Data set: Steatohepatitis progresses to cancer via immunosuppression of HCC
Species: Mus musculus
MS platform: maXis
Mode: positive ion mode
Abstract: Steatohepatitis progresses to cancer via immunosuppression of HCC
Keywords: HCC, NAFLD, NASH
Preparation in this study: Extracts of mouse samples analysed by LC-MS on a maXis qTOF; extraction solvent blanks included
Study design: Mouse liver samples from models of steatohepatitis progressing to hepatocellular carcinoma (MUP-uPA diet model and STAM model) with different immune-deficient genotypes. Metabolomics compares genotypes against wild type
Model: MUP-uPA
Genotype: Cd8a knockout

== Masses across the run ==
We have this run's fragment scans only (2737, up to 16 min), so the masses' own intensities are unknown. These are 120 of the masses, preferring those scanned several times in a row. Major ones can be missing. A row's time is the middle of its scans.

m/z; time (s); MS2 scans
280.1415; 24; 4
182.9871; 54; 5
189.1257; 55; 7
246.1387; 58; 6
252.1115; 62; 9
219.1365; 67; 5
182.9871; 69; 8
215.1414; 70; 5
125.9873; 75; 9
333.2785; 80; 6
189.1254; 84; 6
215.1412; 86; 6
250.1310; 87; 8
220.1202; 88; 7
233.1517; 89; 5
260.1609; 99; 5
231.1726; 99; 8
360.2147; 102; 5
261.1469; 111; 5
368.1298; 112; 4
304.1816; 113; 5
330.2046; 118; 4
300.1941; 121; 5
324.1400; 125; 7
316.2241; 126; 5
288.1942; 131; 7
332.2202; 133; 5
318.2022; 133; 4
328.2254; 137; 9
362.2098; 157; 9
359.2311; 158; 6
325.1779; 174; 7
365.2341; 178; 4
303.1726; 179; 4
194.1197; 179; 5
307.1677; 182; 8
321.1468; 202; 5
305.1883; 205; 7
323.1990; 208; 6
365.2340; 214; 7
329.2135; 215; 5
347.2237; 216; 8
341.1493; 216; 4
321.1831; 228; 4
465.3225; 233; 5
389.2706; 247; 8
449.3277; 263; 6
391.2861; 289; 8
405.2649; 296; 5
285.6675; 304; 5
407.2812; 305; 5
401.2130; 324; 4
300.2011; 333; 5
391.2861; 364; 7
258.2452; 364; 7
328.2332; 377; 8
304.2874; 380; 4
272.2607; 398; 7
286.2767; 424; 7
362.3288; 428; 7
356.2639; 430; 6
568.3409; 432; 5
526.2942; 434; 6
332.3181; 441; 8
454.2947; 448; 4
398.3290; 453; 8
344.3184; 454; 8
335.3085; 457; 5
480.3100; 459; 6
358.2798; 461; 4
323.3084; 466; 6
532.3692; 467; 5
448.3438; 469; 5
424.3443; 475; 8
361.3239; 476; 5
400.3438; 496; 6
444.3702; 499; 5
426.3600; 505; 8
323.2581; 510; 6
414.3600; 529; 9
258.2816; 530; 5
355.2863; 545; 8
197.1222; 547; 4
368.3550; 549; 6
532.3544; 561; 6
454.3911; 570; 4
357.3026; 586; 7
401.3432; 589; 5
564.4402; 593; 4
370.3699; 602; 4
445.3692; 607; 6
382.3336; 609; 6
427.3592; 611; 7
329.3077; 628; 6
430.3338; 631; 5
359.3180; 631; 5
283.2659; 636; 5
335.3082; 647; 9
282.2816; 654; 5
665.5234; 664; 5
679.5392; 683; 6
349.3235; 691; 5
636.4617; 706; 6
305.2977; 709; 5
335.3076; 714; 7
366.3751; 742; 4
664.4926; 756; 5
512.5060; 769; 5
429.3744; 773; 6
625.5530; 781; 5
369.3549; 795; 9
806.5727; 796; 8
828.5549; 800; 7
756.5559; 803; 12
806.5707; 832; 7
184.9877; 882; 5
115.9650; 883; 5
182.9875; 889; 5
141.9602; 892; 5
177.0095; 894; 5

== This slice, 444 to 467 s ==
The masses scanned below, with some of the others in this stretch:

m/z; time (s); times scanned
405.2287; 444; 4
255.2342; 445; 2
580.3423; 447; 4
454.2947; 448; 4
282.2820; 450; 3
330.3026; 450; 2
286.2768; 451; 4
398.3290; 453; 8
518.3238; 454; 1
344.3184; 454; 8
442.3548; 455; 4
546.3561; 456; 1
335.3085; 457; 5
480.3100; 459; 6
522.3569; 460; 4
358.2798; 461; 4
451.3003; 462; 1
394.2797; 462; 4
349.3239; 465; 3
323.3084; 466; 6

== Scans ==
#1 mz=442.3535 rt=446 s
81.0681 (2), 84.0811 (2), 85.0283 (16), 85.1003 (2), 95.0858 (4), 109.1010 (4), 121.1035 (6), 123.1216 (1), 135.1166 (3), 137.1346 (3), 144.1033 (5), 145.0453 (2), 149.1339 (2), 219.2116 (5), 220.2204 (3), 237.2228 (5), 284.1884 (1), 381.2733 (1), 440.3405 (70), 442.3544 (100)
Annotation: Ion formula probably C25H48NO5+.

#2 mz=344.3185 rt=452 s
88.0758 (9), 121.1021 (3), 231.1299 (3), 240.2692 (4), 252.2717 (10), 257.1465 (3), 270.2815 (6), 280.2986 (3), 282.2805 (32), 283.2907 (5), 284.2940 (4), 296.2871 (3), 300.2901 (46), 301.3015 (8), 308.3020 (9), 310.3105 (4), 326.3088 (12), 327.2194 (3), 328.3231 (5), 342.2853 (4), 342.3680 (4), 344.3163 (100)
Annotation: Ion formula C20H42NO3+; adduct and structure open.
Possible structures for C20H41NO3 [M+H]+ (probability):
- 4-(hydroxymethyl)-2-methyl-6-tetradecyl-1,3-oxazinan-5-ol, CCCCCCCCCCCCCCC1OC(C)NC(CO)C1O 10%
- not listed 90%
Fragment ions:
- m/z 344.3163 precursor
- m/z 326.3088 C20H40NO2+ (H2O lost)
- m/z 300.2901 C18H38NO2+ (C2H4O lost)
- m/z 284.2940 C18H38NO+ (C2H4O2 lost)
- m/z 282.2805 C18H36NO+ (C2H6O2 lost)
- m/z 270.2815 C17H36NO+ (C3H6O2 lost)
- m/z 252.2717 C17H34N+ (C3H8O3 lost)
- m/z 240.2692 C16H34N+
- m/z 121.1021 C9H13+
- m/z 88.0758 C4H10NO+

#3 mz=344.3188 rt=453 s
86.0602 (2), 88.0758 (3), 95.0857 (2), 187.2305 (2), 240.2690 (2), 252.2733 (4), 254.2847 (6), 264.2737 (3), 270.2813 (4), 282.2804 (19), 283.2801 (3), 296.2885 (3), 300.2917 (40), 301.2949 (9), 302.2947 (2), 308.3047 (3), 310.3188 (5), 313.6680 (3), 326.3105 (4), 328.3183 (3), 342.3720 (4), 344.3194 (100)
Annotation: Ion formula C20H42NO3+; adduct and structure open.
Possible structures for C20H41NO3 [M+H]+ (probability):
- 4-(hydroxymethyl)-2-methyl-6-tetradecyl-1,3-oxazinan-5-ol, CCCCCCCCCCCCCCC1OC(C)NC(CO)C1O 10%
- not listed 90%
Fragment ions:
- m/z 344.3194 precursor
- m/z 326.3105 C20H40NO2+ (H2O lost)
- m/z 300.2917 C18H38NO2+ (C2H4O lost)
- m/z 282.2804 C18H36NO+ (C2H6O2 lost)
- m/z 270.2813 C17H36NO+ (C3H6O2 lost)
- m/z 264.2737 C18H34N+
- m/z 254.2847 C17H36N+ (C3H6O3 lost)
- m/z 252.2733 C17H34N+ (C3H8O3 lost)
- m/z 240.2690 C16H34N+
- m/z 95.0857 C7H11+
- m/z 88.0758 C4H10NO+
- m/z 86.0602 C4H8NO+

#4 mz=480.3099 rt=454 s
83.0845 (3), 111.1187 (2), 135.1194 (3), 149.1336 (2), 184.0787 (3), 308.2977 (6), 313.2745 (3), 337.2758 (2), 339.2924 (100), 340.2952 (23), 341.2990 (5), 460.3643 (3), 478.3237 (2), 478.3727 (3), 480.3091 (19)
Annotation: LPE 18:1, C23H46NO7P, [M+H]+; lysophosphatidylethanolamine by its class-specific fragments. The chain is known only by its carbons and double bonds.
Fragment ions:
- m/z 480.3091 precursor
- m/z 339.2924 C21H39O3+
- m/z 308.2977 C20H38NO+

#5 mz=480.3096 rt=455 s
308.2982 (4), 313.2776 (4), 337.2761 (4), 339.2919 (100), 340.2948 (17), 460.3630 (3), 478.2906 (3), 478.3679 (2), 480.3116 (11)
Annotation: [M+H]+ of LPE 18:1, C23H46NO7P (rule-based lipid annotation).
Fragment ions:
- m/z 480.3116 precursor
- m/z 339.2919 C21H39O3+
- m/z 313.2776 C19H37O3+
- m/z 308.2982 C20H38NO+

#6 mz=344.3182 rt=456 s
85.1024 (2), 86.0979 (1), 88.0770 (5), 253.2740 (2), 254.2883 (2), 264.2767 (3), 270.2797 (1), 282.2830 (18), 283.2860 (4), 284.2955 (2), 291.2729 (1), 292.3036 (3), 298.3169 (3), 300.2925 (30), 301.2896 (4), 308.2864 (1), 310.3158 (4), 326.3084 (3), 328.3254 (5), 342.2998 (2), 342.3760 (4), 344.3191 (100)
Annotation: Ion formula C20H42NO3+; adduct and structure open.
Possible structures for C20H41NO3 [M+H]+ (probability):
- 4-(hydroxymethyl)-2-methyl-6-tetradecyl-1,3-oxazinan-5-ol, CCCCCCCCCCCCCCC1OC(C)NC(CO)C1O 10%
- not listed 90%
Fragment ions:
- m/z 344.3191 precursor
- m/z 326.3084 C20H40NO2+ (H2O lost)
- m/z 300.2925 C18H38NO2+ (C2H4O lost)
- m/z 291.2729 C20H35O+ (2 H2O + NH3 lost)
- m/z 284.2955 C18H38NO+ (C2H4O2 lost)
- m/z 282.2830 C18H36NO+ (C2H6O2 lost)
- m/z 270.2797 C17H36NO+ (C3H6O2 lost)
- m/z 254.2883 C17H36N+ (C3H6O3 lost)
- m/z 88.0770 C4H10NO+
- m/z 86.0979 C5H12N+
- m/z 85.1024 C6H13+

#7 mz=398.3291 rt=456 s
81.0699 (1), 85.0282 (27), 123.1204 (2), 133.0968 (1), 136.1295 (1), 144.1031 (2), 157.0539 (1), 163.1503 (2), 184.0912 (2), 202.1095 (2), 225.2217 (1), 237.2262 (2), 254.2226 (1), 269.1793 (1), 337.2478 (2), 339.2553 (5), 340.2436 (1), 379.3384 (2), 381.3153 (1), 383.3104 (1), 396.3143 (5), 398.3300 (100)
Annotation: Level 3: CAR 16:1 | C23H43NO4 | [M+H]+. Double-bond position and branching are not determined.
Fragment ions:
- m/z 398.3300 precursor
- m/z 339.2553 C20H35O4+ (C3H9N lost)
- m/z 269.1793 C15H25O4+
- m/z 225.2217 C15H29O+
- m/z 202.1095 C9H16NO4+
- m/z 163.1503 C12H19+
- m/z 144.1031 C7H14NO2+
- m/z 85.0282 C4H5O2+
- m/z 81.0699 C6H9+

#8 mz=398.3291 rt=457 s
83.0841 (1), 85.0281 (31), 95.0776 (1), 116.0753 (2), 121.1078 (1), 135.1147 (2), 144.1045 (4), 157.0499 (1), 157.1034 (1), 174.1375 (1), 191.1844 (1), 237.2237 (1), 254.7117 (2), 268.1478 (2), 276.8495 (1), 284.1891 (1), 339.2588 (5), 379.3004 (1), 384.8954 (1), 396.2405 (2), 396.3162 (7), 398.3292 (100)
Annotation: [M+H]+ of CAR 16:1, C23H43NO4 (rule-based lipid annotation). Double-bond position and branching are not determined.
Fragment ions:
- m/z 398.3292 precursor
- m/z 339.2588 C20H35O4+ (C3H9N lost)
- m/z 284.1891 C15H26NO4+
- m/z 157.1034 C12H13+
- m/z 144.1045 C7H14NO2+
- m/z 85.0281 C4H5O2+

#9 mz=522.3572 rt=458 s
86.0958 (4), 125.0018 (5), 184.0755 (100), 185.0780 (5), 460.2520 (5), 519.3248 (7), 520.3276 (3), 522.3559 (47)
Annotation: Ion formula C26H53NO7P+; adduct and structure open.
Fragment ions:
- m/z 522.3559 precursor
- m/z 125.0018 C2H6O4P+

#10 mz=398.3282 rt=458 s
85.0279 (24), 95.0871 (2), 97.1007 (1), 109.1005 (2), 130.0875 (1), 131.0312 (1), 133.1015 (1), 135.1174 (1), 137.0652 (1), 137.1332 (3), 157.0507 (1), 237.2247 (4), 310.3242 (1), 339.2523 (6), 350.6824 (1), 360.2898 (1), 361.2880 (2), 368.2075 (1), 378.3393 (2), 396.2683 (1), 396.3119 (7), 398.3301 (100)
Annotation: Ion formula probably C23H44NO4+. Likely class: Fatty Acyls.
Fragment ions:
- m/z 398.3301 precursor
- m/z 339.2523 C20H35O4+ (C3H9N lost)
- m/z 237.2247 C16H29O+
- m/z 157.0507 C7H9O4+
- m/z 137.1332 C10H17+
- m/z 135.1174 C10H15+
- m/z 133.1015 C10H13+
- m/z 130.0875 C6H12NO2+
- m/z 109.1005 C8H13+
- m/z 97.1007 C7H13+
- m/z 95.0871 C7H11+
- m/z 85.0279 C4H5O2+

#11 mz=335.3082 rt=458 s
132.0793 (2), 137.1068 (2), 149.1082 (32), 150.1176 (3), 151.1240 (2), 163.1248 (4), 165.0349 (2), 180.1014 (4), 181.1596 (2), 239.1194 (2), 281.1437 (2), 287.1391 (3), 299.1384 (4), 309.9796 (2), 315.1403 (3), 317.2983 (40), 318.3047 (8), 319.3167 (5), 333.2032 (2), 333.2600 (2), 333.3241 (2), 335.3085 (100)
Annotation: Formula only (level 4): C21H38N2O, [M+H]+.
Fragment ions:
- m/z 335.3085 precursor
- m/z 317.2983 C21H37N2+ (H2O lost)
- m/z 181.1596 C12H21O+
- m/z 163.1248 C10H15N2+
- m/z 149.1082 C9H13N2+
- m/z 137.1068 C8H13N2+

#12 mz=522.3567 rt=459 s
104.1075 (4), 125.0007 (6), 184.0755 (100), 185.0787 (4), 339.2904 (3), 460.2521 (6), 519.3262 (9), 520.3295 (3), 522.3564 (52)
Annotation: Fragments are those of a lysophosphatidylcholine. Mass fits LPC 18:1, C26H52NO7P, as [M+H]+. The chain is known only by its carbons and double bonds.
Fragment ions:
- m/z 522.3564 precursor
- m/z 125.0007 C2H6O4P+

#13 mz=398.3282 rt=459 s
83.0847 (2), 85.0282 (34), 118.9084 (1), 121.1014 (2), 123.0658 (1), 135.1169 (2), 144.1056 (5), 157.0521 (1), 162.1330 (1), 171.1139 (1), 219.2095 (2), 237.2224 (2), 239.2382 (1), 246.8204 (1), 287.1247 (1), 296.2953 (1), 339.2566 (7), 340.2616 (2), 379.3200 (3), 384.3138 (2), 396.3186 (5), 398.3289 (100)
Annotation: Ion formula C23H44NO4+; adduct and structure open. Likely class: Fatty Acyls.
Fragment ions:
- m/z 398.3289 precursor
- m/z 384.3138 C22H42NO4+ (CH2 lost)
- m/z 339.2566 C20H35O4+ (C3H9N lost)
- m/z 239.2382 C16H31O+
- m/z 237.2224 C16H29O+
- m/z 157.0521 C7H9O4+
- m/z 135.1169 C10H15+
- m/z 121.1014 C9H13+
- m/z 85.0282 C4H5O2+
- m/z 83.0847 C6H11+

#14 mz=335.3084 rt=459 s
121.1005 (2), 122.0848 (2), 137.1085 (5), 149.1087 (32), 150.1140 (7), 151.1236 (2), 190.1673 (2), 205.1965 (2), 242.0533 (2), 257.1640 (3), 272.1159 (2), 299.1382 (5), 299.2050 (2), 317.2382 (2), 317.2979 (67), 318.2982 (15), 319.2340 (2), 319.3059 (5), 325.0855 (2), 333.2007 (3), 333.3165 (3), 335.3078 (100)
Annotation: Neutral losses: H2O to 317.2979. Candidate ion formulas, none certain: C21H39N2O+, score 0.81. Top candidate: [M+H]+ of C21H38N2O. Under C21H39N2O+: fragment formulas: 317.2979 C21H37N2+, 149.1087 C9H13N2+, 137.1085 C8H13N2+.

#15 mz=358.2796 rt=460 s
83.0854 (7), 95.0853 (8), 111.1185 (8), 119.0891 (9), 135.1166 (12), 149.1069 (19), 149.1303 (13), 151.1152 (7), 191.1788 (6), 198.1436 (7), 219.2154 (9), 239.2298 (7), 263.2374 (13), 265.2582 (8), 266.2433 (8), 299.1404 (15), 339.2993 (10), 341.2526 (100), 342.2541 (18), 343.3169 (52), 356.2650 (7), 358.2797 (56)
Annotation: Neutral losses: NH3 to 341.2526. Low-mass fragments fit 111.1185 C8H15+, 83.0854 C6H11+.

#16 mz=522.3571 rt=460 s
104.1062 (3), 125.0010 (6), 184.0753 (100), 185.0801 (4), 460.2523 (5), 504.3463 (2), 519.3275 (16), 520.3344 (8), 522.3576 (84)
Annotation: Ion formula C26H53NO7P+; adduct and structure open.
Fragment ions:
- m/z 522.3576 precursor
- m/z 125.0010 C2H6O4P+

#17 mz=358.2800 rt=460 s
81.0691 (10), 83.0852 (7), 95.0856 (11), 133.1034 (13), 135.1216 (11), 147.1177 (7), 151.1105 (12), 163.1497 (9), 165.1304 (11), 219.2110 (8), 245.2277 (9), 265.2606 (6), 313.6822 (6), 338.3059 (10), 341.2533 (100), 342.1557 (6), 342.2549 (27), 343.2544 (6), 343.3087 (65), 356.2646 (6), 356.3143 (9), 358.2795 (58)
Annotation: Neutral losses: NH3 to 341.2533. Low-mass fragments fit 165.1304 C11H17O+, 83.0852 C6H11+.

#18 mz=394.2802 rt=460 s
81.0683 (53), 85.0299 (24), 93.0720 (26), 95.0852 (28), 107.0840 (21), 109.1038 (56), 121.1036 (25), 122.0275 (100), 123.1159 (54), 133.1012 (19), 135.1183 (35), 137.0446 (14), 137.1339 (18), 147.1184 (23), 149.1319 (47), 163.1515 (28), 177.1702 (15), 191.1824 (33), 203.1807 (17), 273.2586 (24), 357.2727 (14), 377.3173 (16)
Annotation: Likely formula C23H39NO2S ([M+H]+, ion C23H40NO2S+).
Possible structures for C23H39NO2S [M+H]+ (probability):
- S-geranylgeranyl-cysteine, CC(C)=CCCC(C)=CCCC(C)=CCCC(C)=CCSCC(N)C(=O)O 45%
- CC(C)=CCCC(C)=CCC(C=C(C)CCC=C(C)C)SCC(N)C(=O)O 6%
- CC(C)=CCCC(C)=CCCC(C)=CCCC(C)=CCNC(CS)C(=O)O 6%
- not listed 43%
Fragment ions:
- m/z 273.2586 C20H33+
- m/z 203.1807 C15H23+
- m/z 191.1824 C14H23+
- m/z 149.1319 C11H17+
- m/z 147.1184 C11H15+
- m/z 137.1339 C10H17+
- m/z 137.0446 C8H9S+
- m/z 135.1183 C10H15+
- m/z 133.1012 C10H13+
- m/z 122.0275 C3H8NO2S+
- m/z 121.1036 C9H13+
- m/z 109.1038 C8H13+
- m/z 95.0852 C7H11+
- m/z 93.0720 C7H9+
- m/z 85.0299 C4H5O2+

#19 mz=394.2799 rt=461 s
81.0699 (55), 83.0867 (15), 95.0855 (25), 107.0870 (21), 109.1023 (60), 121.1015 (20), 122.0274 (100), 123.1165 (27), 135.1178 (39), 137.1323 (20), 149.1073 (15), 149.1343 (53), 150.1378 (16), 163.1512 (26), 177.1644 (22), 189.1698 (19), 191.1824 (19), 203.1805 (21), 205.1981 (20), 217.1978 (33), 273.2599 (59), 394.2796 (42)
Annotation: [M+H]+ of C23H39NO2S; best candidate, uncertain: S-geranylgeranyl-cysteine, CC(C)=CCCC(C)=CCCC(C)=CCCC(C)=CCSCC(N)C(=O)O. Likely class: Prenol lipids.
Possible structures for C23H39NO2S [M+H]+ (probability):
- S-geranylgeranyl-cysteine, CC(C)=CCCC(C)=CCCC(C)=CCCC(C)=CCSCC(N)C(=O)O 55%
- CC(C)=CCCC(C)=CCC(C=C(C)CCC=C(C)C)SCC(N)C(=O)O 6%
- CC(C)=CCCC(C)=CCCC(C)=CCCC(C)=CCNC(CS)C(=O)O 5%
- CC(C)=CCCC(C)=CCCC(C)=CCCC(C)=CCOC(=O)C(N)CS 3%
- not listed 31%
Fragment ions:
- m/z 394.2796 precursor
- m/z 205.1981 C15H25+
- m/z 203.1805 C15H23+
- m/z 191.1824 C14H23+
- m/z 189.1698 C11H25S+
- m/z 177.1644 C13H21+
- m/z 163.1512 C12H19+
- m/z 149.1343 C11H17+
- m/z 137.1323 C10H17+
- m/z 135.1178 C10H15+
- m/z 123.1165 C9H15+
- m/z 122.0274 C3H8NO2S+
- m/z 121.1015 C9H13+
- m/z 109.1023 C8H13+
- m/z 107.0870 C8H11+
- m/z 95.0855 C7H11+
- m/z 83.0867 C6H11+
- m/z 81.0699 C6H9+

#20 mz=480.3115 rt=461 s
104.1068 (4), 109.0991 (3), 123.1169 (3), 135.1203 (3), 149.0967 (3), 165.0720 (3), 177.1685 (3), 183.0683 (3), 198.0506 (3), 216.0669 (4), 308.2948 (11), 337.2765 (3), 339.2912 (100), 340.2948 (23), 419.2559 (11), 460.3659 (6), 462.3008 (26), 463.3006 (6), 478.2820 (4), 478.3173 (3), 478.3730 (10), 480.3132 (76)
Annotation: Lipid: LPE 18:1 (C23H46NO7P, [M+H]+). Double-bond position and branching are not determined.
Fragment ions:
- m/z 480.3132 precursor
- m/z 462.3008 C23H45NO6P+ (H2O lost)
- m/z 419.2559 C21H40O6P+ (C2H7NO lost)
- m/z 339.2912 C21H39O3+
- m/z 308.2948 C20H38NO+

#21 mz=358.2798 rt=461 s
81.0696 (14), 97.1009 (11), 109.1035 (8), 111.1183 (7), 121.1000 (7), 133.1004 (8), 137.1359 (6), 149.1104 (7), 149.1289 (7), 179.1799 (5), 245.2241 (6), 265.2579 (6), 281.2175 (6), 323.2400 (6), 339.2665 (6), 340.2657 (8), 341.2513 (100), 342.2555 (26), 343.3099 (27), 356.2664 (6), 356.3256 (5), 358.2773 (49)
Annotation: Candidate ion formulas, none certain: C23H36NO2+, score 0.69; C20H40NO2S+, score 0.19. Top candidate: [M+H]+ of C23H35NO2. Under C23H36NO2+: assigned product ions: 341.2513 C23H33O2+, 340.2657 C23H34NO+, 323.2400 C23H31O+, 179.1799 C13H23+, 133.1004 C10H13+, 111.1183 C8H15+, 109.1035 C8H13+, 97.1009 C7H13+, 81.0696 C6H9+.

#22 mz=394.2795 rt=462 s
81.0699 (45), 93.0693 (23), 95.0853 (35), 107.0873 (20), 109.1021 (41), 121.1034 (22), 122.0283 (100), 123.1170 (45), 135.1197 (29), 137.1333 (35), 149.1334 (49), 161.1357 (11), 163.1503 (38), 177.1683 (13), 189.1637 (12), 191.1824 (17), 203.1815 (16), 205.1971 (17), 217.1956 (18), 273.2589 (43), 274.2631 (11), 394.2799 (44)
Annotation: [M+H]+ of C23H39NO2S; best candidate, uncertain: S-geranylgeranyl-cysteine, CC(C)=CCCC(C)=CCCC(C)=CCCC(C)=CCSCC(N)C(=O)O.
Possible structures for C23H39NO2S [M+H]+ (probability):
- S-geranylgeranyl-cysteine, CC(C)=CCCC(C)=CCCC(C)=CCCC(C)=CCSCC(N)C(=O)O 56%
- CC(C)=CCCC(C)=CCC(C=C(C)CCC=C(C)C)SCC(N)C(=O)O 6%
- CC(C)=CCCC(C)=CCCC(C)=CCCC(C)=CCNC(CS)C(=O)O 5%
- CC(C)=CCCC(C)=CCCC(C)=CCCC(C)=CCOC(=O)C(N)CS 3%
- not listed 30%
Fragment ions:
- m/z 394.2799 precursor
- m/z 273.2589 C20H33+
- m/z 217.1956 C16H25+
- m/z 205.1971 C15H25+
- m/z 203.1815 C15H23+
- m/z 191.1824 C14H23+
- m/z 189.1637 C14H21+
- m/z 163.1503 C12H19+
- m/z 161.1357 C9H21S+
- m/z 149.1334 C11H17+
- m/z 137.1333 C10H17+
- m/z 135.1197 C10H15+
- m/z 123.1170 C9H15+
- m/z 122.0283 C3H8NO2S+
- m/z 121.1034 C9H13+
- m/z 109.1021 C8H13+
- m/z 107.0873 C8H11+
- m/z 95.0853 C7H11+
- m/z 93.0693 C7H9+
- m/z 81.0699 C6H9+

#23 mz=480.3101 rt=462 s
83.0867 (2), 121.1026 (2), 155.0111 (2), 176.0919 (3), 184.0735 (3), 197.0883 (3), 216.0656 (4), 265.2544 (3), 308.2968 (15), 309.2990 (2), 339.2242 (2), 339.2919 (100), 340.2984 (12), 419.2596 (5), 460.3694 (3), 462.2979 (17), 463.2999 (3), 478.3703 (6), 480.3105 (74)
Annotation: Lipid: LPE 18:1 (C23H46NO7P, [M+H]+).
Fragment ions:
- m/z 480.3105 precursor
- m/z 462.2979 C23H45NO6P+ (H2O lost)
- m/z 419.2596 C21H40O6P+ (C2H7NO lost)
- m/z 339.2919 C21H39O3+
- m/z 308.2968 C20H38NO+

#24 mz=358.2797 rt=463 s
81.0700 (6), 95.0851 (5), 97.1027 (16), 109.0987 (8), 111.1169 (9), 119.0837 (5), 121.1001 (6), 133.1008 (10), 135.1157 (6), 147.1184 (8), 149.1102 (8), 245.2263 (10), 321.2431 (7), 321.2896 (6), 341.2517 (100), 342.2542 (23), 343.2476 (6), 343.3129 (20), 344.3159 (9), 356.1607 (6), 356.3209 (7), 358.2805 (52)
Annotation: Neutral losses: NH3 to 341.2517. Low-mass fragments fit 111.1169 C8H15+, 97.1027 C7H13+. Candidate ion formulas, none certain: C20H40NO2S+, score 0.37; C23H36NO2+, score 0.31.

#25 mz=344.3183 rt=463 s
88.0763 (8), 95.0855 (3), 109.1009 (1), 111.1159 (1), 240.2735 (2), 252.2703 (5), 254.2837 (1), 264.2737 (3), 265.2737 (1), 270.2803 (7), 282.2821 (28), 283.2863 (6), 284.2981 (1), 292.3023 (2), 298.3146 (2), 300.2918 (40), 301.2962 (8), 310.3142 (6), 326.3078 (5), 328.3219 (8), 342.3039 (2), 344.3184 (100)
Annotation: Likely formula C20H41NO3 ([M+H]+, ion C20H42NO3+).
Possible structures for C20H41NO3 [M+H]+ (probability):
- 4-(hydroxymethyl)-2-methyl-6-tetradecyl-1,3-oxazinan-5-ol, CCCCCCCCCCCCCCC1OC(C)NC(CO)C1O 10%
- not listed 90%
Fragment ions:
- m/z 344.3184 precursor
- m/z 326.3078 C20H40NO2+ (H2O lost)
- m/z 300.2918 C18H38NO2+ (C2H4O lost)
- m/z 298.3146 C19H40NO+ (CH2O2 lost)
- m/z 282.2821 C18H36NO+ (C2H6O2 lost)
- m/z 270.2803 C17H36NO+ (C3H6O2 lost)
- m/z 264.2737 C18H34N+
- m/z 252.2703 C17H34N+ (C3H8O3 lost)
- m/z 95.0855 C7H11+
- m/z 88.0763 C4H10NO+

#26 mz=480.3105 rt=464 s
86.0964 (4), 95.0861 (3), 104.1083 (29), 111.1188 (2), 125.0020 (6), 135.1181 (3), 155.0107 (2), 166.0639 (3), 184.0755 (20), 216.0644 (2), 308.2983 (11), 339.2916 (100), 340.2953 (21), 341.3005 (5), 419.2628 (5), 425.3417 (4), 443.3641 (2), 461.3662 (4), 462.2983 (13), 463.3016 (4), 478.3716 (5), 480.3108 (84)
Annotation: Ion formula C23H47NO7P+; adduct and structure open.
Fragment ions:
- m/z 480.3108 precursor
- m/z 462.2983 C23H45NO6P+ (H2O lost)
- m/z 419.2628 C21H40O6P+ (C2H7NO lost)
- m/z 339.2916 C21H39O3+
- m/z 308.2983 C20H38NO+
- m/z 125.0020 C2H6O4P+
- m/z 104.1083 C5H14NO+

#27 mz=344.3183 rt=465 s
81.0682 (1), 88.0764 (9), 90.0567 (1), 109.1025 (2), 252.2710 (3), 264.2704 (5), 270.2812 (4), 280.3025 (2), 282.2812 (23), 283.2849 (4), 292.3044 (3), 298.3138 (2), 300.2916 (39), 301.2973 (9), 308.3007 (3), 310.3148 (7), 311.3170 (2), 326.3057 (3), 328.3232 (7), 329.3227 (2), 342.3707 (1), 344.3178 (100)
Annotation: Likely formula C20H41NO3 ([M+H]+, ion C20H42NO3+).
Possible structures for C20H41NO3 [M+H]+ (probability):
- 4-(hydroxymethyl)-2-methyl-6-tetradecyl-1,3-oxazinan-5-ol, CCCCCCCCCCCCCCC1OC(C)NC(CO)C1O 10%
- not listed 90%
Fragment ions:
- m/z 344.3178 precursor
- m/z 326.3057 C20H40NO2+ (H2O lost)
- m/z 308.3007 C20H38NO+ (2 H2O lost)
- m/z 300.2916 C18H38NO2+ (C2H4O lost)
- m/z 298.3138 C19H40NO+ (CH2O2 lost)
- m/z 282.2812 C18H36NO+ (C2H6O2 lost)
- m/z 280.3025 C19H38N+ (CH2O2 + H2O lost)
- m/z 270.2812 C17H36NO+ (C3H6O2 lost)
- m/z 264.2704 C18H34N+
- m/z 252.2710 C17H34N+ (C3H8O3 lost)
- m/z 109.1025 C8H13+
- m/z 88.0764 C4H10NO+

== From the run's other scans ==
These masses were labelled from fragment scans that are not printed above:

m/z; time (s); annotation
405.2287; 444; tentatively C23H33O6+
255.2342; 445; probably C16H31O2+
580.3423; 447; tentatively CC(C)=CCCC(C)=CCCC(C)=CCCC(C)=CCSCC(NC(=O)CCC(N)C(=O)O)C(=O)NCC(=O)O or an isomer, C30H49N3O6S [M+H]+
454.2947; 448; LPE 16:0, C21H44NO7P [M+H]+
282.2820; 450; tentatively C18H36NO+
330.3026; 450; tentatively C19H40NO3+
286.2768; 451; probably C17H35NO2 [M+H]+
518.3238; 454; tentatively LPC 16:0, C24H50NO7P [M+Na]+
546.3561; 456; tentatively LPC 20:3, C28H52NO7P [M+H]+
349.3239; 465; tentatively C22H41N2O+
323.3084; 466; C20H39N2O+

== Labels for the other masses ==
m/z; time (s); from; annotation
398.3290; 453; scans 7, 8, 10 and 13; CAR 16:1, C23H43NO4 [M+H]+
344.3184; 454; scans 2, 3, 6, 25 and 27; probably C20H41NO3 [M+H]+
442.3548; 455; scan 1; tentatively C25H48NO5+
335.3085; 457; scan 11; probably C21H38N2O [M+H]+
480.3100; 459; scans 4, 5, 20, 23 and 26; LPE 18:1, C23H46NO7P [M+H]+
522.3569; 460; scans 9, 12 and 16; LPC 18:1, C26H52NO7P [M+H]+
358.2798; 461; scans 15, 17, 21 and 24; unlabelled
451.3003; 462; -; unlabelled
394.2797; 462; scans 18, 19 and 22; tentatively S-geranylgeranyl-cysteine, C23H39NO2S [M+H]+